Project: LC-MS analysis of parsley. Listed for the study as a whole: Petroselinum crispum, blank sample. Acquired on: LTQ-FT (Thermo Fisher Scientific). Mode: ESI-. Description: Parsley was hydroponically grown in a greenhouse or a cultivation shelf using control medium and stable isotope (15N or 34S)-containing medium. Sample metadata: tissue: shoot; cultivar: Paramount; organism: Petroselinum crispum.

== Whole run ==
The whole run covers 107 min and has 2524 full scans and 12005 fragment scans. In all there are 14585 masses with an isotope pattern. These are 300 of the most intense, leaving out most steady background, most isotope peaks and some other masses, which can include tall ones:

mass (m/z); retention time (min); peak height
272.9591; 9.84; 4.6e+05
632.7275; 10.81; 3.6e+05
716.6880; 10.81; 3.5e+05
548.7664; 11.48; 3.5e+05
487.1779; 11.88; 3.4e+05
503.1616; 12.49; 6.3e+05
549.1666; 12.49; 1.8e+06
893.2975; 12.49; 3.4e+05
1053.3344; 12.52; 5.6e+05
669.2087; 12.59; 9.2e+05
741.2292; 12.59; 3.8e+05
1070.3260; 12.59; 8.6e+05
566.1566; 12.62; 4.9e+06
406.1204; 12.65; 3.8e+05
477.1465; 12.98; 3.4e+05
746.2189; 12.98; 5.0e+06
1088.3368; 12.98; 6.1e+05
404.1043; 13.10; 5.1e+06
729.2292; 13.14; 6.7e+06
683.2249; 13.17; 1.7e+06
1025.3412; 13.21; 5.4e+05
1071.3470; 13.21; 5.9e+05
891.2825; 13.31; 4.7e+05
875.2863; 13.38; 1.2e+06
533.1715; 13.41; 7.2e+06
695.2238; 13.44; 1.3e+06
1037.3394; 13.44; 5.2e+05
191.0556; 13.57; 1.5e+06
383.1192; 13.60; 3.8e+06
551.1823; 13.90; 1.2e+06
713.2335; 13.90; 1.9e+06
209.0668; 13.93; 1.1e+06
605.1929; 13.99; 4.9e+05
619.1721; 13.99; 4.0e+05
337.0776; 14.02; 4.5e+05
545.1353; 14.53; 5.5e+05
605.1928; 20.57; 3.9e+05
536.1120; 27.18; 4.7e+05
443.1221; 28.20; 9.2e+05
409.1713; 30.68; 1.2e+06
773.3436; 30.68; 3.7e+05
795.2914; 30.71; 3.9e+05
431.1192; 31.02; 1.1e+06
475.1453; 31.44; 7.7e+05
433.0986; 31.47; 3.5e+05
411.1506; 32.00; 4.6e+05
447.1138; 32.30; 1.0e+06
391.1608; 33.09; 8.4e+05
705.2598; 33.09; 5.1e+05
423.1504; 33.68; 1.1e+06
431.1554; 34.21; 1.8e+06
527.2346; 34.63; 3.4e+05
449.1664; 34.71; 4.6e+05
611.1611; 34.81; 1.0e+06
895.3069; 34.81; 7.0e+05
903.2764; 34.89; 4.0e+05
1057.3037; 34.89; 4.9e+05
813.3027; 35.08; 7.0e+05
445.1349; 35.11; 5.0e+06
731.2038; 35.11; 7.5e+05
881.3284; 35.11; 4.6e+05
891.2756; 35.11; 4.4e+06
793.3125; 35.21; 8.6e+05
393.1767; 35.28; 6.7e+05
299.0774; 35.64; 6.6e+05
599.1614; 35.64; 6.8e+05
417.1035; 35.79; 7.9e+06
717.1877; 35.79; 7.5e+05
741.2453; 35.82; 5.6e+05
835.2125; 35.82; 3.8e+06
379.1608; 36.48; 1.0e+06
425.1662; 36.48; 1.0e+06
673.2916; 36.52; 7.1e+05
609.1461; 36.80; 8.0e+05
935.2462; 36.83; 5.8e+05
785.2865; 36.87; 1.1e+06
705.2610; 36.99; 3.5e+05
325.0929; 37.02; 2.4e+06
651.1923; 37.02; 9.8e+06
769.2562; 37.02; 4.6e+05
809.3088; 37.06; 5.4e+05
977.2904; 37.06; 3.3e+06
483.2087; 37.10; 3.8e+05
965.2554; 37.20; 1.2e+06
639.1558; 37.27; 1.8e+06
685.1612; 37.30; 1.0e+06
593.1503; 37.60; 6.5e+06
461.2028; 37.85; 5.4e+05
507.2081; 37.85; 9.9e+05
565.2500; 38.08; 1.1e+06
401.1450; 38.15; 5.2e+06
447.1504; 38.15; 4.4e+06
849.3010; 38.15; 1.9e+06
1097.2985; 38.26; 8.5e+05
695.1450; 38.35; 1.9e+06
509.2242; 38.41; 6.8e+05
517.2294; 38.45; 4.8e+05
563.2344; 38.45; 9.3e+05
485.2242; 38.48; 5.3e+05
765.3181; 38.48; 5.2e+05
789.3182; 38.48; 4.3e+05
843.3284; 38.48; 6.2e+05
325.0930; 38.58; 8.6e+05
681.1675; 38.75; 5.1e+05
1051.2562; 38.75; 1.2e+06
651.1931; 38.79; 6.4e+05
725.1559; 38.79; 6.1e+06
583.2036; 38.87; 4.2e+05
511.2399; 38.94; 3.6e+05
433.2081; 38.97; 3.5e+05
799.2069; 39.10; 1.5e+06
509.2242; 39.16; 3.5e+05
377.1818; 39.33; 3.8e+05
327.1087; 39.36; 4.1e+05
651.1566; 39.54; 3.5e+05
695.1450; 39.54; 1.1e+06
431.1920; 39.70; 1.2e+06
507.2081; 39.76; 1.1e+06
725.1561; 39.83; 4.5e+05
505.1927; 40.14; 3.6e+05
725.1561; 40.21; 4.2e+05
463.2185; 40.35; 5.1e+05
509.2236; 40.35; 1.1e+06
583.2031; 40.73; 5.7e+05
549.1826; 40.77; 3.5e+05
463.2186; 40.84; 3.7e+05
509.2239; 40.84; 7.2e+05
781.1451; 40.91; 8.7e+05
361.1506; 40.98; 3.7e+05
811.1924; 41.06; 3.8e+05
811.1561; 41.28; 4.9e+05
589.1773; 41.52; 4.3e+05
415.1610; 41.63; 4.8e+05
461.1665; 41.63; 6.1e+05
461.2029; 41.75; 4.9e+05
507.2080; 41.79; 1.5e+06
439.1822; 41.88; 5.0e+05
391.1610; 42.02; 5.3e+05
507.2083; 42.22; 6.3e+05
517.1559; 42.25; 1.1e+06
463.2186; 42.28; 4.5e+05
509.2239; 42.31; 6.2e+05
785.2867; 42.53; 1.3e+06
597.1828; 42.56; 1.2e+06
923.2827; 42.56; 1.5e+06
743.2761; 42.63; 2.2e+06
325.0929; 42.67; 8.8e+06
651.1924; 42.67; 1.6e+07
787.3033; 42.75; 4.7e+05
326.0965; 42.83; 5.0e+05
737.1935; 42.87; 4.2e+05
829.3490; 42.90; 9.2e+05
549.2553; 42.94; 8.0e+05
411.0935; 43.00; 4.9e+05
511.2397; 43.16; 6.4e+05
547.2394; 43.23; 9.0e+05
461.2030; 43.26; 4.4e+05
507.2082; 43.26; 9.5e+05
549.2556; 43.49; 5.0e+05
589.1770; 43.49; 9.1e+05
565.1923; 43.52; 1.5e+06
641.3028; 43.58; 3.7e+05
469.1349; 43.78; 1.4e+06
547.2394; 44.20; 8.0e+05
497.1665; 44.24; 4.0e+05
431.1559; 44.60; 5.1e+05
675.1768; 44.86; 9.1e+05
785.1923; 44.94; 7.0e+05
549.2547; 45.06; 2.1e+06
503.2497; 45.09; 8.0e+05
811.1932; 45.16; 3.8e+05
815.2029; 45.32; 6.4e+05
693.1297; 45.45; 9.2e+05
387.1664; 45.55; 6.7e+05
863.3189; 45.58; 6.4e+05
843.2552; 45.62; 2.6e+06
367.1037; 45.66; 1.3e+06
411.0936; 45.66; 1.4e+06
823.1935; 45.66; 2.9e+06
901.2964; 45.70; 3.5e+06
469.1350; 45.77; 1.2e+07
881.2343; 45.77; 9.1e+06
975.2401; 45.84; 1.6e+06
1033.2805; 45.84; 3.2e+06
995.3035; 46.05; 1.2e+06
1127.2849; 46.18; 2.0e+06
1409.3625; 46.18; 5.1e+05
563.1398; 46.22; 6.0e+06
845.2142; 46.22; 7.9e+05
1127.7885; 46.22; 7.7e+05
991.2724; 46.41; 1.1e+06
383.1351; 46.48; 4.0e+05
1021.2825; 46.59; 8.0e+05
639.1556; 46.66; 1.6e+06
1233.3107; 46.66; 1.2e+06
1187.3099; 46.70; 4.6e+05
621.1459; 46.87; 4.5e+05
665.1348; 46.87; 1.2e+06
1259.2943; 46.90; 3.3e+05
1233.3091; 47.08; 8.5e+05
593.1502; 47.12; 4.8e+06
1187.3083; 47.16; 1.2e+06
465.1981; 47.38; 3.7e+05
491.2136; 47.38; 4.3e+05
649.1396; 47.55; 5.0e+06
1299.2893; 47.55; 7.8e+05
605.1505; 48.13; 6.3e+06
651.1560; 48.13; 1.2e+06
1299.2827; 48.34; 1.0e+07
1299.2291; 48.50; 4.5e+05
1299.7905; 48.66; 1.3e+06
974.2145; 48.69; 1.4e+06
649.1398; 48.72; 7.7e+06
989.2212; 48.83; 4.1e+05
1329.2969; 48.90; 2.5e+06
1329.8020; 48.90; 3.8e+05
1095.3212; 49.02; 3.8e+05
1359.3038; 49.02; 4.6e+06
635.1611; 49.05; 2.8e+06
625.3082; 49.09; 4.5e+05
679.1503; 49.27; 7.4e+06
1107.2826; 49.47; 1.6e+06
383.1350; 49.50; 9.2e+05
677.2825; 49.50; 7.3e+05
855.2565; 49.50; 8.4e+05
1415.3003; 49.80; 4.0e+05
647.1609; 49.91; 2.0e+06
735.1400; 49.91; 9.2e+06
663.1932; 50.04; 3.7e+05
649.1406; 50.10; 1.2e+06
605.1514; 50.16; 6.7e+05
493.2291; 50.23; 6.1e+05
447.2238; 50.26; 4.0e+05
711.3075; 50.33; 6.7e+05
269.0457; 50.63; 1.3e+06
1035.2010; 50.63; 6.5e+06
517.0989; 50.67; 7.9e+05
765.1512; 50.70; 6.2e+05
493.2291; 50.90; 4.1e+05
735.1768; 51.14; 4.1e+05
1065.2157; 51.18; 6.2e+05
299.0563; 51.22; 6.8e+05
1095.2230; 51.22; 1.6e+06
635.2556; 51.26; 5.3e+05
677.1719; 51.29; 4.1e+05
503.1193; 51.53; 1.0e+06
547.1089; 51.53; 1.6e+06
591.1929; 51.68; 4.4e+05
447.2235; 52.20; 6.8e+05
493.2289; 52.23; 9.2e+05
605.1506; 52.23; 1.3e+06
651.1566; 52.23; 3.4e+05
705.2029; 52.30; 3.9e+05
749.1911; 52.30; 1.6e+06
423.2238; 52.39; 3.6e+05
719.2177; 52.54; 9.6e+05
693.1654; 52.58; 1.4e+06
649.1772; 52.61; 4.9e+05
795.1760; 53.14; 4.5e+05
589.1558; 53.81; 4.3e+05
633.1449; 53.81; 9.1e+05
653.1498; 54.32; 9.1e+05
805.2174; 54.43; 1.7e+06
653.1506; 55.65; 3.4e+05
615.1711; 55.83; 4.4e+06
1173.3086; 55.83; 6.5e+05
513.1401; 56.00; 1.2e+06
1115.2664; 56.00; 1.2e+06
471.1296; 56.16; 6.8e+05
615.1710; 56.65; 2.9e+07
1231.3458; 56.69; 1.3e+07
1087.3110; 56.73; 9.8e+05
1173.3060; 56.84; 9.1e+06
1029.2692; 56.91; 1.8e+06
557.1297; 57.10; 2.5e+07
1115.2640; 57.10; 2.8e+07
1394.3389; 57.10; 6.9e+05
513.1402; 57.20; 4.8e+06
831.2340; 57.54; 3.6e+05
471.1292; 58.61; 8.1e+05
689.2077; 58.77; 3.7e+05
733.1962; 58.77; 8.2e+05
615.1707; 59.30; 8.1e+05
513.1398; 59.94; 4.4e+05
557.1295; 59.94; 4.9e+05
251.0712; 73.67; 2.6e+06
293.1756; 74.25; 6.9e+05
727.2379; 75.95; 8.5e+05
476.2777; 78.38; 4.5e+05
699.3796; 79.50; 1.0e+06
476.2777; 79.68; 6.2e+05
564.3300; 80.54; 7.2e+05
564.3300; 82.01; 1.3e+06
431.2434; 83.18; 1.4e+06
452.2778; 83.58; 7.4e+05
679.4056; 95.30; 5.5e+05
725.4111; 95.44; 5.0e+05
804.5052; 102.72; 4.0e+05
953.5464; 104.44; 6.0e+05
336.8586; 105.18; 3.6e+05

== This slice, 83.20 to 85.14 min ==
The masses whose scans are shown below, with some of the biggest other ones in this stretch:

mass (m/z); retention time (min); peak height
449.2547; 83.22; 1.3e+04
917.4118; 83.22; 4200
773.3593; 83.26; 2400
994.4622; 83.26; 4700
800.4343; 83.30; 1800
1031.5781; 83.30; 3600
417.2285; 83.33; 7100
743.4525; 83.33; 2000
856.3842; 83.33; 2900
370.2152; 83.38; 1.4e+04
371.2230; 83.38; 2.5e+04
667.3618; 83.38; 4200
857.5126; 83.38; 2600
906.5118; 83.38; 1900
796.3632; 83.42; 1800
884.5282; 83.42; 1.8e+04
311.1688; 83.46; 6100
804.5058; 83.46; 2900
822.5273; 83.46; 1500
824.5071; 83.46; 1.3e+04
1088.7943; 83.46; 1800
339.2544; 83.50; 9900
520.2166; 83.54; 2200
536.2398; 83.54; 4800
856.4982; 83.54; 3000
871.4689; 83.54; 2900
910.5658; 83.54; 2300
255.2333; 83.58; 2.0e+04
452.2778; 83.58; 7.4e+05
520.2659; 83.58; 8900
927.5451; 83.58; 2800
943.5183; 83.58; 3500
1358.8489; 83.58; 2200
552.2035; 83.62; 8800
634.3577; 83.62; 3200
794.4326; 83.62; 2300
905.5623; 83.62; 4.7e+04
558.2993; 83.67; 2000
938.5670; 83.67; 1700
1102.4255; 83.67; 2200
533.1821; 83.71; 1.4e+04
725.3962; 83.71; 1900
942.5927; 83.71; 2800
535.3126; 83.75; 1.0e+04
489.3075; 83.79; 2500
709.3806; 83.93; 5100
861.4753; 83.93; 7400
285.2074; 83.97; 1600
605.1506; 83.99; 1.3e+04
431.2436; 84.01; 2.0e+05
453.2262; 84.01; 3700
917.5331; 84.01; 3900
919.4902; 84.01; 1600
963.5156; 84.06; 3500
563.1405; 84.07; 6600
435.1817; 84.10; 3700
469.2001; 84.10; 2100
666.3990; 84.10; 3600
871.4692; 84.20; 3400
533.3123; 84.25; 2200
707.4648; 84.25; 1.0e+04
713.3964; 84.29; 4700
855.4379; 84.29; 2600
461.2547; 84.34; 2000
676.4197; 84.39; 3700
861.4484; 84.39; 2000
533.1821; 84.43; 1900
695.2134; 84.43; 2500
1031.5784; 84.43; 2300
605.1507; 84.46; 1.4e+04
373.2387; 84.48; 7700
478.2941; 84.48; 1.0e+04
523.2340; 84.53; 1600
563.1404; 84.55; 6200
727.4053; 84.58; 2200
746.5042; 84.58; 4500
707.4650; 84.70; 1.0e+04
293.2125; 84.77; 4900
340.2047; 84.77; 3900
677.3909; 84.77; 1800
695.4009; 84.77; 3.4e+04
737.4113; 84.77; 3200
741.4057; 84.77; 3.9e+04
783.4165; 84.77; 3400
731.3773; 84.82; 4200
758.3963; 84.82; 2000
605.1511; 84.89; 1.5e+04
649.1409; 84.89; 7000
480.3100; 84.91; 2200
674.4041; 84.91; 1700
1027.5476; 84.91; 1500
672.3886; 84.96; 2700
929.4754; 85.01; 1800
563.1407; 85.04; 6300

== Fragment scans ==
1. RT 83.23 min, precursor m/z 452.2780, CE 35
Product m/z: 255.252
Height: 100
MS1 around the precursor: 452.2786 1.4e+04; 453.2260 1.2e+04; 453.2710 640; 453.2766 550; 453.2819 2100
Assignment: Best ion formula, uncertain: C21H43NO7P-. This scan alone may not settle the call.

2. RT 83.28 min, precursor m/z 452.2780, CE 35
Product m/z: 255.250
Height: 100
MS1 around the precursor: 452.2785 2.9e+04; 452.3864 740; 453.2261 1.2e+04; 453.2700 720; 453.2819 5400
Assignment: Best ion formula, uncertain: C21H43NO7P-. This scan alone may not settle the call.

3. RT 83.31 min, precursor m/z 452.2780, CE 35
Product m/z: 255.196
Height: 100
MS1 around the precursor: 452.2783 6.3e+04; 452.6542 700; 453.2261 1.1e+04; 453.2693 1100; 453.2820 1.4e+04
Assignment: Tentatively the lipid LPE 16:0 (C21H44NO7P, [M-H]-). This scan alone may not settle the call. (p = 0.53)

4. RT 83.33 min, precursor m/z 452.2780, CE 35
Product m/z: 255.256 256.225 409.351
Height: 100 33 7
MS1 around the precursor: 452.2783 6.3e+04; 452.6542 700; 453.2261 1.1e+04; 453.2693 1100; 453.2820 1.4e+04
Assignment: Best ion formula, uncertain: C21H43NO7P-. This scan alone may not settle the call.

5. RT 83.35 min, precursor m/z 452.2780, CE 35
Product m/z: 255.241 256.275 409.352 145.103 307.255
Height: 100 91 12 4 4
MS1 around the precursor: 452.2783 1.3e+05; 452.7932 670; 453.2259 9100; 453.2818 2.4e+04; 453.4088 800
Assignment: Best ion formula, uncertain: C21H43NO7P-. This scan alone may not settle the call.

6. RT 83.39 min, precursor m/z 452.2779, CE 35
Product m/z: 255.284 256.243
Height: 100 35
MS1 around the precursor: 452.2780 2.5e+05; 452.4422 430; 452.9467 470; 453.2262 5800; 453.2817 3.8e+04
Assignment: Best ion formula, uncertain: C21H43NO7P-. This scan alone may not settle the call.

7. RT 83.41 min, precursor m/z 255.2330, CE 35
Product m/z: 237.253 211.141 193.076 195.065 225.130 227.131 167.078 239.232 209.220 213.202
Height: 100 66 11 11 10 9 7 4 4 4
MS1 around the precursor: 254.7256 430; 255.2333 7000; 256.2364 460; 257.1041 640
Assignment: Best ion formula, uncertain: C16H31O2-. Much of the strong signal is not assigned to this ion.

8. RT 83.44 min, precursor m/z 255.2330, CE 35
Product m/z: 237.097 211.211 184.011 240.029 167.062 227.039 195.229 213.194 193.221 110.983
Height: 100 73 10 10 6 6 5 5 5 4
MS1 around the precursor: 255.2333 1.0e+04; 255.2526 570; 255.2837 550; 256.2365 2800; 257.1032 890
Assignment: Best ion formula, uncertain: C16H31O2-. Much of the strong signal is not assigned to this ion.

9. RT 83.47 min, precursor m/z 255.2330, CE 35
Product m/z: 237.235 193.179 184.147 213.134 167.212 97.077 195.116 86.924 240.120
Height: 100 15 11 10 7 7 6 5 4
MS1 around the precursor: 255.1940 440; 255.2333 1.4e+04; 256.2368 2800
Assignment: Best ion formula, uncertain: C16H31O2-. Much of the strong signal is not assigned to this ion.

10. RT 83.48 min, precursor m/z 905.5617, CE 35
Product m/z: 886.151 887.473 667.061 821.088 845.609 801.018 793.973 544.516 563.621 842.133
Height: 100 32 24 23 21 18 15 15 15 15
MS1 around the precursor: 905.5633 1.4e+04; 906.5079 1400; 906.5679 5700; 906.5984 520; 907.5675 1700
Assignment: Best ion formula, uncertain: C42H87N2O14P2-. This ion alone may not settle the call. Much of the strong signal is not assigned to this ion.

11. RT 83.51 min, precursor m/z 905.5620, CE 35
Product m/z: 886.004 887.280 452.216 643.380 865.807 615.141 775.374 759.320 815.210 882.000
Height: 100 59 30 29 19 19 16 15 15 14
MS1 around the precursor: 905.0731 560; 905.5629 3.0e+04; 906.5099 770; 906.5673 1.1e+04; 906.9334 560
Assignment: Best ion formula, uncertain: C42H87N2O14P2-. This ion alone may not settle the call. Much of the strong signal is not assigned to this ion.

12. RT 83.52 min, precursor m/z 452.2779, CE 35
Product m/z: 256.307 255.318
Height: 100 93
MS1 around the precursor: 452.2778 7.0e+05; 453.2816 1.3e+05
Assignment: Best ion formula, uncertain: C21H43NO7P-. This scan alone may not settle the call. Much of the strong signal is not assigned to this ion.

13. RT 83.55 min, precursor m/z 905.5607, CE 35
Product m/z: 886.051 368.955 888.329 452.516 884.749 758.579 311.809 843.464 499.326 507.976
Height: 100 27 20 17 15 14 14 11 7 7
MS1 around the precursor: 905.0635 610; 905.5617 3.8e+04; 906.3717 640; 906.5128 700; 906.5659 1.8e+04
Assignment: Best ion formula, uncertain: C42H87N2O14P2-. This ion alone may not settle the call. Much of the strong signal is not assigned to this ion.

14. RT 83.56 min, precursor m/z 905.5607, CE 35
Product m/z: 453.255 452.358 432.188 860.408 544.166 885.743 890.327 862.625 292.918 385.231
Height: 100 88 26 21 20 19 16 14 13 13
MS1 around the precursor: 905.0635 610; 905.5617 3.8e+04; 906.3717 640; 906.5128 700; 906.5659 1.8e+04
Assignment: Tentatively the lipid LPE 16:0 (C21H44NO7P, [2M-H]-). This ion alone may not settle the call. (p = 0.54)

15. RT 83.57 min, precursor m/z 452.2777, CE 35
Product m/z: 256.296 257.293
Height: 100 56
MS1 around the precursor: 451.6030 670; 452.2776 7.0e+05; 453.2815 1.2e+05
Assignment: Best ion formula, uncertain: C21H43NO7P-. Much of the strong signal is not assigned to this ion.

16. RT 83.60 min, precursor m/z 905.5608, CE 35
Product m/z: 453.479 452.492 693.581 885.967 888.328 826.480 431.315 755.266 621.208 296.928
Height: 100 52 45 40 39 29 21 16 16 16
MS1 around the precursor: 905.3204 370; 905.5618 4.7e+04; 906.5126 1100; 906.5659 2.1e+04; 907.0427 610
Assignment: Best ion formula, uncertain: C42H87N2O14P2-. This ion alone may not settle the call.

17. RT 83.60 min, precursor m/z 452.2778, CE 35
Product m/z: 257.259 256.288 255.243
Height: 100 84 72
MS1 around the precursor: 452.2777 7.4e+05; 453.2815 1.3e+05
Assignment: Best ion formula, uncertain: C21H43NO7P-. This scan alone may not settle the call.

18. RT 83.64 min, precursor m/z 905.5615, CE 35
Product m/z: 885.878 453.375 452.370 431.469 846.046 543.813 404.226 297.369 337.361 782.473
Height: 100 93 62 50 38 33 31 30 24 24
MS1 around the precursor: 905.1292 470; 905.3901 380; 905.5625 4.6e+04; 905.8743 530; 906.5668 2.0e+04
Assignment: Best ion formula, uncertain: C42H87N2O14P2-. This ion alone may not settle the call. Much of the strong signal is not assigned to this ion.

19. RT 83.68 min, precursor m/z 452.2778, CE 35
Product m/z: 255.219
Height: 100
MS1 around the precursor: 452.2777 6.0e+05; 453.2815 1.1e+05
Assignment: Tentatively the lipid LPE 16:0 (C21H44NO7P, [M-H]-). This scan alone may not settle the call. (p = 0.67)

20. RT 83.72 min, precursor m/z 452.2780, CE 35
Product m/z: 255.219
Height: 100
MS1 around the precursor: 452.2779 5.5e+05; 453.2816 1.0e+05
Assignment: Best ion formula, uncertain: C21H43NO7P-. This scan alone may not settle the call.

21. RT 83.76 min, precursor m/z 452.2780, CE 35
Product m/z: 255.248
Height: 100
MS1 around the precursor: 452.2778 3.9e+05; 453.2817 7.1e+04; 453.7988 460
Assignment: Best ion formula, uncertain: C21H43NO7P-. This scan alone may not settle the call.

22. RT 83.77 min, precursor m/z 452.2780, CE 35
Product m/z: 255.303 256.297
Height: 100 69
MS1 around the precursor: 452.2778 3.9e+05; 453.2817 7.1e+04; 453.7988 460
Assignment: Best ion formula, uncertain: C21H43NO7P-. This scan alone may not settle the call. Much of the strong signal is not assigned to this ion.

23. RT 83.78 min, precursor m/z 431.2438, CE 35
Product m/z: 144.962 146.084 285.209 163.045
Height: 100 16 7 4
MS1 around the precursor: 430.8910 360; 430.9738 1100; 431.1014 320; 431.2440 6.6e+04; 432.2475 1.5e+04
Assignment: Best ion formula, uncertain: C25H35O6-. Much of the strong signal is not assigned to this ion.

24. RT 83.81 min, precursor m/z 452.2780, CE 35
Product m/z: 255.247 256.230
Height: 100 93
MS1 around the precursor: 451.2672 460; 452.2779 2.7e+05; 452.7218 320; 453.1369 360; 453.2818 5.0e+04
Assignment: Best ion formula, uncertain: C21H43NO7P-.

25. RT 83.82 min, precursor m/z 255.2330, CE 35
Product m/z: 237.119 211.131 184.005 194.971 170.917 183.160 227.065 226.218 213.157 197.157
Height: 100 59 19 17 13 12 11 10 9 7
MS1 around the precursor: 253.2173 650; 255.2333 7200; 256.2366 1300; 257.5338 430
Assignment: Best ion formula, uncertain: C16H31O2-. Much of the strong signal is not assigned to this ion.

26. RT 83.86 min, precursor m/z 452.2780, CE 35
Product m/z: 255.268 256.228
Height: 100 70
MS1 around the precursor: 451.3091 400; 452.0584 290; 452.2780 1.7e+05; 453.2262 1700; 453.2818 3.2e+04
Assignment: Best ion formula, uncertain: C21H43NO7P-. This scan alone may not settle the call.

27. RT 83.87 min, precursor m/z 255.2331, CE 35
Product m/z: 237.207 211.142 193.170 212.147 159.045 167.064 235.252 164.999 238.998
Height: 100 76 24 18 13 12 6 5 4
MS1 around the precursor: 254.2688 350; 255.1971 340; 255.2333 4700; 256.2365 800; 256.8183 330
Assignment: Best ion formula, uncertain: C16H31O2-. Much of the strong signal is not assigned to this ion.

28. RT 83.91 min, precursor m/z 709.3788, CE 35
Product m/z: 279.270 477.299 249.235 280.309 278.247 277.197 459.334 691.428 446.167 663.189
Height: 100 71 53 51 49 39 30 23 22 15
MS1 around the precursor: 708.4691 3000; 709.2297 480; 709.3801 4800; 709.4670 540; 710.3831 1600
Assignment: Formula candidates: C31H58N4O12P- 0.19.

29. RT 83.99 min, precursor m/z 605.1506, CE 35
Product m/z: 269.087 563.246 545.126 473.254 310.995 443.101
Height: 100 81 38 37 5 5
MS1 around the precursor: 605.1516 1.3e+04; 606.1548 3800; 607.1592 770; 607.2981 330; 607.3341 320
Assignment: Best ion formula, uncertain: C28H29O15-. This scan alone may not settle the call.

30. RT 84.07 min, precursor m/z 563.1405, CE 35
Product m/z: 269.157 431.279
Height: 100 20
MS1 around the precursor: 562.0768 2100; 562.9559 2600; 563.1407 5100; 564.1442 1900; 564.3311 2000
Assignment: Ion formula C26H27O14-; adduct and structure open. This scan alone may not settle the call. Much of the strong signal is not assigned to this ion. The spectrum may be mixed.

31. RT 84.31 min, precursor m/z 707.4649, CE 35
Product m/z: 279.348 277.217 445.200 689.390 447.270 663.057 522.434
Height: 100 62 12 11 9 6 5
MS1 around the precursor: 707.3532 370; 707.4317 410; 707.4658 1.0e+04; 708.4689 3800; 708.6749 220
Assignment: Best ion formula, uncertain: C40H68O8P-. Much of the strong signal is not assigned to this ion.

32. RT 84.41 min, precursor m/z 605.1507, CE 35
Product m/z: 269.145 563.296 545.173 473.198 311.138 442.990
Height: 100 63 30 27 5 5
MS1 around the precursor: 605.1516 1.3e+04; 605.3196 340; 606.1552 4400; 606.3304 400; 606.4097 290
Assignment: Ion formula C28H29O15-; adduct and structure open. This scan alone may not settle the call. Much of the strong signal is not assigned to this ion.

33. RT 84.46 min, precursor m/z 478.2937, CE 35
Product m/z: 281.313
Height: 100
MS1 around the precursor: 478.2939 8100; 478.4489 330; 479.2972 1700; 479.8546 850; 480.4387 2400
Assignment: Best ion formula, uncertain: C23H45NO7P-. This scan alone may not settle the call.

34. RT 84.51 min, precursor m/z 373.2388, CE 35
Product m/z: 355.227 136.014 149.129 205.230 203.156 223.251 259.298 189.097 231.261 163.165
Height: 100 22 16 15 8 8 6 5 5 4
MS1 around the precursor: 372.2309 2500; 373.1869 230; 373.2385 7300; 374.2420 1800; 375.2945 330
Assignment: Best ion formula, uncertain: C23H33O4-. (p = 0.85).
Chance of each structure for C23H34O4 [M-H]-: 23% Calcitroate, C=C1C(=CC=C2CCCC3(C)C2CCC3C(C)CC(=O)O)CC(O)CC1O; 77% none of these

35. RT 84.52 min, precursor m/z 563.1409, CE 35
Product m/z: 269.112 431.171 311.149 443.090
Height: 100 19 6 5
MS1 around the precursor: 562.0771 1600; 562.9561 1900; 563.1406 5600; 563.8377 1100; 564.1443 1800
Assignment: Ion formula C26H27O14-; adduct and structure open. This scan alone may not settle the call. Much of the strong signal is not assigned to this ion.

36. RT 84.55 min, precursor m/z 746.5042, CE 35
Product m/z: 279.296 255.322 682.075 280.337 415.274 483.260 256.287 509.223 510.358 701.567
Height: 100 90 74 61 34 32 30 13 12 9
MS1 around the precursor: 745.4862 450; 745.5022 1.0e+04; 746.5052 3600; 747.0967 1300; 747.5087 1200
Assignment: Best ion formula, uncertain: C40H74O10P-. The selected precursor is its M+1 isotope peak.

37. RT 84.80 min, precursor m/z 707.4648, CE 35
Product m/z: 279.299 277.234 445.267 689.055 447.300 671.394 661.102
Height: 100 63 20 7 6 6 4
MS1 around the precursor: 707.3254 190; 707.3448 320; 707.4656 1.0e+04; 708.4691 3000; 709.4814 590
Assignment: Best ion formula, uncertain: C38H69NaO8P-. This ion alone may not settle the call. Much of the strong signal is not assigned to this ion.

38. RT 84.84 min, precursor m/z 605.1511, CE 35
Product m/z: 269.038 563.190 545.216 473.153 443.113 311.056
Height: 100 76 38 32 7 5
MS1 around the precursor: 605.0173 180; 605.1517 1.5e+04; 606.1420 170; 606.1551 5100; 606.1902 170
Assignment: Best ion formula, uncertain: C28H29O15-. This scan alone may not settle the call. Much of the strong signal is not assigned to this ion.

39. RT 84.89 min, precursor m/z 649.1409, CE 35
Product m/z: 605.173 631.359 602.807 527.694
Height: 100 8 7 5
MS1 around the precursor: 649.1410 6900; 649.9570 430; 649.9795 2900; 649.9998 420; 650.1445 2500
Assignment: Best ion formula, uncertain: C29H29O17-. This scan alone may not settle the call. Much of the strong signal is not assigned to this ion.

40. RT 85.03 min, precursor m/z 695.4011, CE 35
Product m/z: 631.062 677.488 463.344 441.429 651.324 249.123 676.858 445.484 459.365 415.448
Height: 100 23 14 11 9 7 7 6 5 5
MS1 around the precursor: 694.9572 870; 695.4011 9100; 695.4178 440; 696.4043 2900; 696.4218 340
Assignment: Best ion formula, uncertain: C37H59O12-. This ion alone may not settle the call. Much of the strong signal is not assigned to this ion.

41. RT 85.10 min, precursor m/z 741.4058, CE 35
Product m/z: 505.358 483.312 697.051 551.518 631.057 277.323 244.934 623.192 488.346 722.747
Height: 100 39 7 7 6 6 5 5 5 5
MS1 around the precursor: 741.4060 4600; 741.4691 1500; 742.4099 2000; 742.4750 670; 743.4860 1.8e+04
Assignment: Appears at about the same time as scan 40, and together they fit one molecule, C37H60O12, as [M-H]- there and [M+HCOO]- here. The ion is then C38H61O14-.

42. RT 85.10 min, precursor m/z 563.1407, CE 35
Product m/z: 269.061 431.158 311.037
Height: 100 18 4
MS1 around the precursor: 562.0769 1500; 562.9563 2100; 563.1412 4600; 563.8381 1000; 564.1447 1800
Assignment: Best ion formula, uncertain: C26H27O14-. This scan alone may not settle the call. (p = 0.72) The spectrum may be mixed.

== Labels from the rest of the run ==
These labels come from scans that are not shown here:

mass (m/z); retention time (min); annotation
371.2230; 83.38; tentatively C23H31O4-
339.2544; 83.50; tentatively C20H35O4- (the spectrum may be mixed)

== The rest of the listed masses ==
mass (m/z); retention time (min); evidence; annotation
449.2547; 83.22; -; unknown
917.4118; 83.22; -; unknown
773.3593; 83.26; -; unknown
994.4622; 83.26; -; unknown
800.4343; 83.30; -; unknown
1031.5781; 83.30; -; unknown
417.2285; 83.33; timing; probably [M+HCOO]- of the molecule that gives 371.2230 (tentatively C23H32O4)
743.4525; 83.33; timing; probably [2M-H]- of the molecule that gives 371.2230 (tentatively C23H32O4)
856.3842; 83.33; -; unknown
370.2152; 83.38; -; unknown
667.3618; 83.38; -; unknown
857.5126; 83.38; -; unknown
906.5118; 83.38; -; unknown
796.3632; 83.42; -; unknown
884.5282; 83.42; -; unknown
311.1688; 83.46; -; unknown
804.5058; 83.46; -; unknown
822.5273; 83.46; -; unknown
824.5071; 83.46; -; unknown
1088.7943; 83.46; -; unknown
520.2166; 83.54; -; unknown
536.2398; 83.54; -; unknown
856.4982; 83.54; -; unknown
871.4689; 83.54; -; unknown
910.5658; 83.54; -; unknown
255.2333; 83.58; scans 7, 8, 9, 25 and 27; tentatively C16H31O2- (the spectrum may be mixed)
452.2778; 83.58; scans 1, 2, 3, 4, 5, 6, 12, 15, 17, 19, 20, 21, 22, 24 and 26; tentatively LPE 16:0, C21H44NO7P [M-H]-
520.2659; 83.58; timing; probably [M-H+HCOONa]- of the molecule that gives 452.2778 (tentatively LPE 16:0)
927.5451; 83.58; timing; probably [2M+Na-2H]- of the molecule that gives 452.2778 (tentatively LPE 16:0)
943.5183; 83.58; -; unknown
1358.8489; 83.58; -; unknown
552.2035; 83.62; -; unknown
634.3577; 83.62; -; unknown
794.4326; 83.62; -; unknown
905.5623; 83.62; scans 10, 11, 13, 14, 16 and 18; tentatively LPE 16:0, C21H44NO7P [2M-H]-
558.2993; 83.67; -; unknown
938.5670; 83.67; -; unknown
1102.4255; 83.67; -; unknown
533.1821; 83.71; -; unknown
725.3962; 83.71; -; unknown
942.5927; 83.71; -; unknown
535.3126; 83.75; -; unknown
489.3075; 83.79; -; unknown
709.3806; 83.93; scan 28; unknown
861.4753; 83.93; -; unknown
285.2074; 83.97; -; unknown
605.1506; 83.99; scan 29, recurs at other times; tentatively C28H29O15- (perhaps background, or a peak's tail)
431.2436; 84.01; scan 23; tentatively C25H35O6- (the spectrum may be mixed)
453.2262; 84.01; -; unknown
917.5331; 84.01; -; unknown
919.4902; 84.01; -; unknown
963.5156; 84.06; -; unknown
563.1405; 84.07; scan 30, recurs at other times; probably C26H27O14- (the spectrum may be mixed) (perhaps background, or a peak's tail)
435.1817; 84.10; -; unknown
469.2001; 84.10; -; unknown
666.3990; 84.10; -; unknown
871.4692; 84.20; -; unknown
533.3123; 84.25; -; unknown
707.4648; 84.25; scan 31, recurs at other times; tentatively C40H68O8P- (the spectrum may be mixed) (perhaps background, or a peak's tail)
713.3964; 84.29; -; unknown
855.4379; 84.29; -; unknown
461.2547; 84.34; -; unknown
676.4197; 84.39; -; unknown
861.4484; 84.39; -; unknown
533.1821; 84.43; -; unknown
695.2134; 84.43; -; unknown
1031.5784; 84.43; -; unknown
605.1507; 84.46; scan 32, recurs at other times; probably C28H29O15- (the spectrum may be mixed) (perhaps background, or a peak's tail)
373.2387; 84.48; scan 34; tentatively C23H33O4-
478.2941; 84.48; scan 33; tentatively C23H45NO7P-
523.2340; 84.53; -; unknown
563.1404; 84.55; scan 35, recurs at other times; probably C26H27O14- (the spectrum may be mixed) (perhaps background, or a peak's tail)
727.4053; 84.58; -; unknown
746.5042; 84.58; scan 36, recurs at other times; perhaps an isotope peak of C40H74O10P- (perhaps background, or a peak's tail)
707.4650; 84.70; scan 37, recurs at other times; tentatively C38H69NaO8P- (the spectrum may be mixed) (perhaps background, or a peak's tail)
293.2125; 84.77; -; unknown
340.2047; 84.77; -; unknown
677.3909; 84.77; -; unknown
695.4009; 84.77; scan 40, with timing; probably [M-H]- of the molecule that gives 741.4057 (tentatively C37H60O12)
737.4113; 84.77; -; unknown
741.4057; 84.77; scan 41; tentatively C38H61O14-, which with 695.4009, 731.3773 and 758.3963 fits [M+HCOO]- of C37H60O12
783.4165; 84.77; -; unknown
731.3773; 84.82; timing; probably [M+Cl]- of the molecule that gives 741.4057 (tentatively C37H60O12)
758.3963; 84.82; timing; probably [M+NO3]- of the molecule that gives 741.4057 (tentatively C37H60O12)
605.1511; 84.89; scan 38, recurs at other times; tentatively C28H29O15- (the spectrum may be mixed) (perhaps background, or a peak's tail)
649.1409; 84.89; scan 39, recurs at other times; tentatively C29H29O17- (the spectrum may be mixed) (perhaps background, or a peak's tail)
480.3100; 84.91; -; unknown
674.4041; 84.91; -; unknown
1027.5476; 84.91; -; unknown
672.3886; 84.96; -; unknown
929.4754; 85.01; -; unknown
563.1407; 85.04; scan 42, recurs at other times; tentatively C26H27O14- (the spectrum may be mixed) (perhaps background, or a peak's tail)

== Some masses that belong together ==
- At 83.38 min, 3 masses probably come from one molecule, C23H32O4: 371.2230 [M-H]-, 417.2285 [M+HCOO]- and 743.4525 [2M-H]-.
- At 83.58 min, 3 masses probably come from one molecule, tentatively LPE 16:0 (C21H44NO7P): 452.2778 [M-H]-, 520.2659 [M-H+HCOONa]- and 927.5451 [2M+Na-2H]-.
- At 84.77 min, 4 masses probably come from one molecule, C37H60O12: 741.4057 [M+HCOO]-, 695.4009 [M-H]-, 731.3773 [M+Cl]- and 758.3963 [M+NO3]-.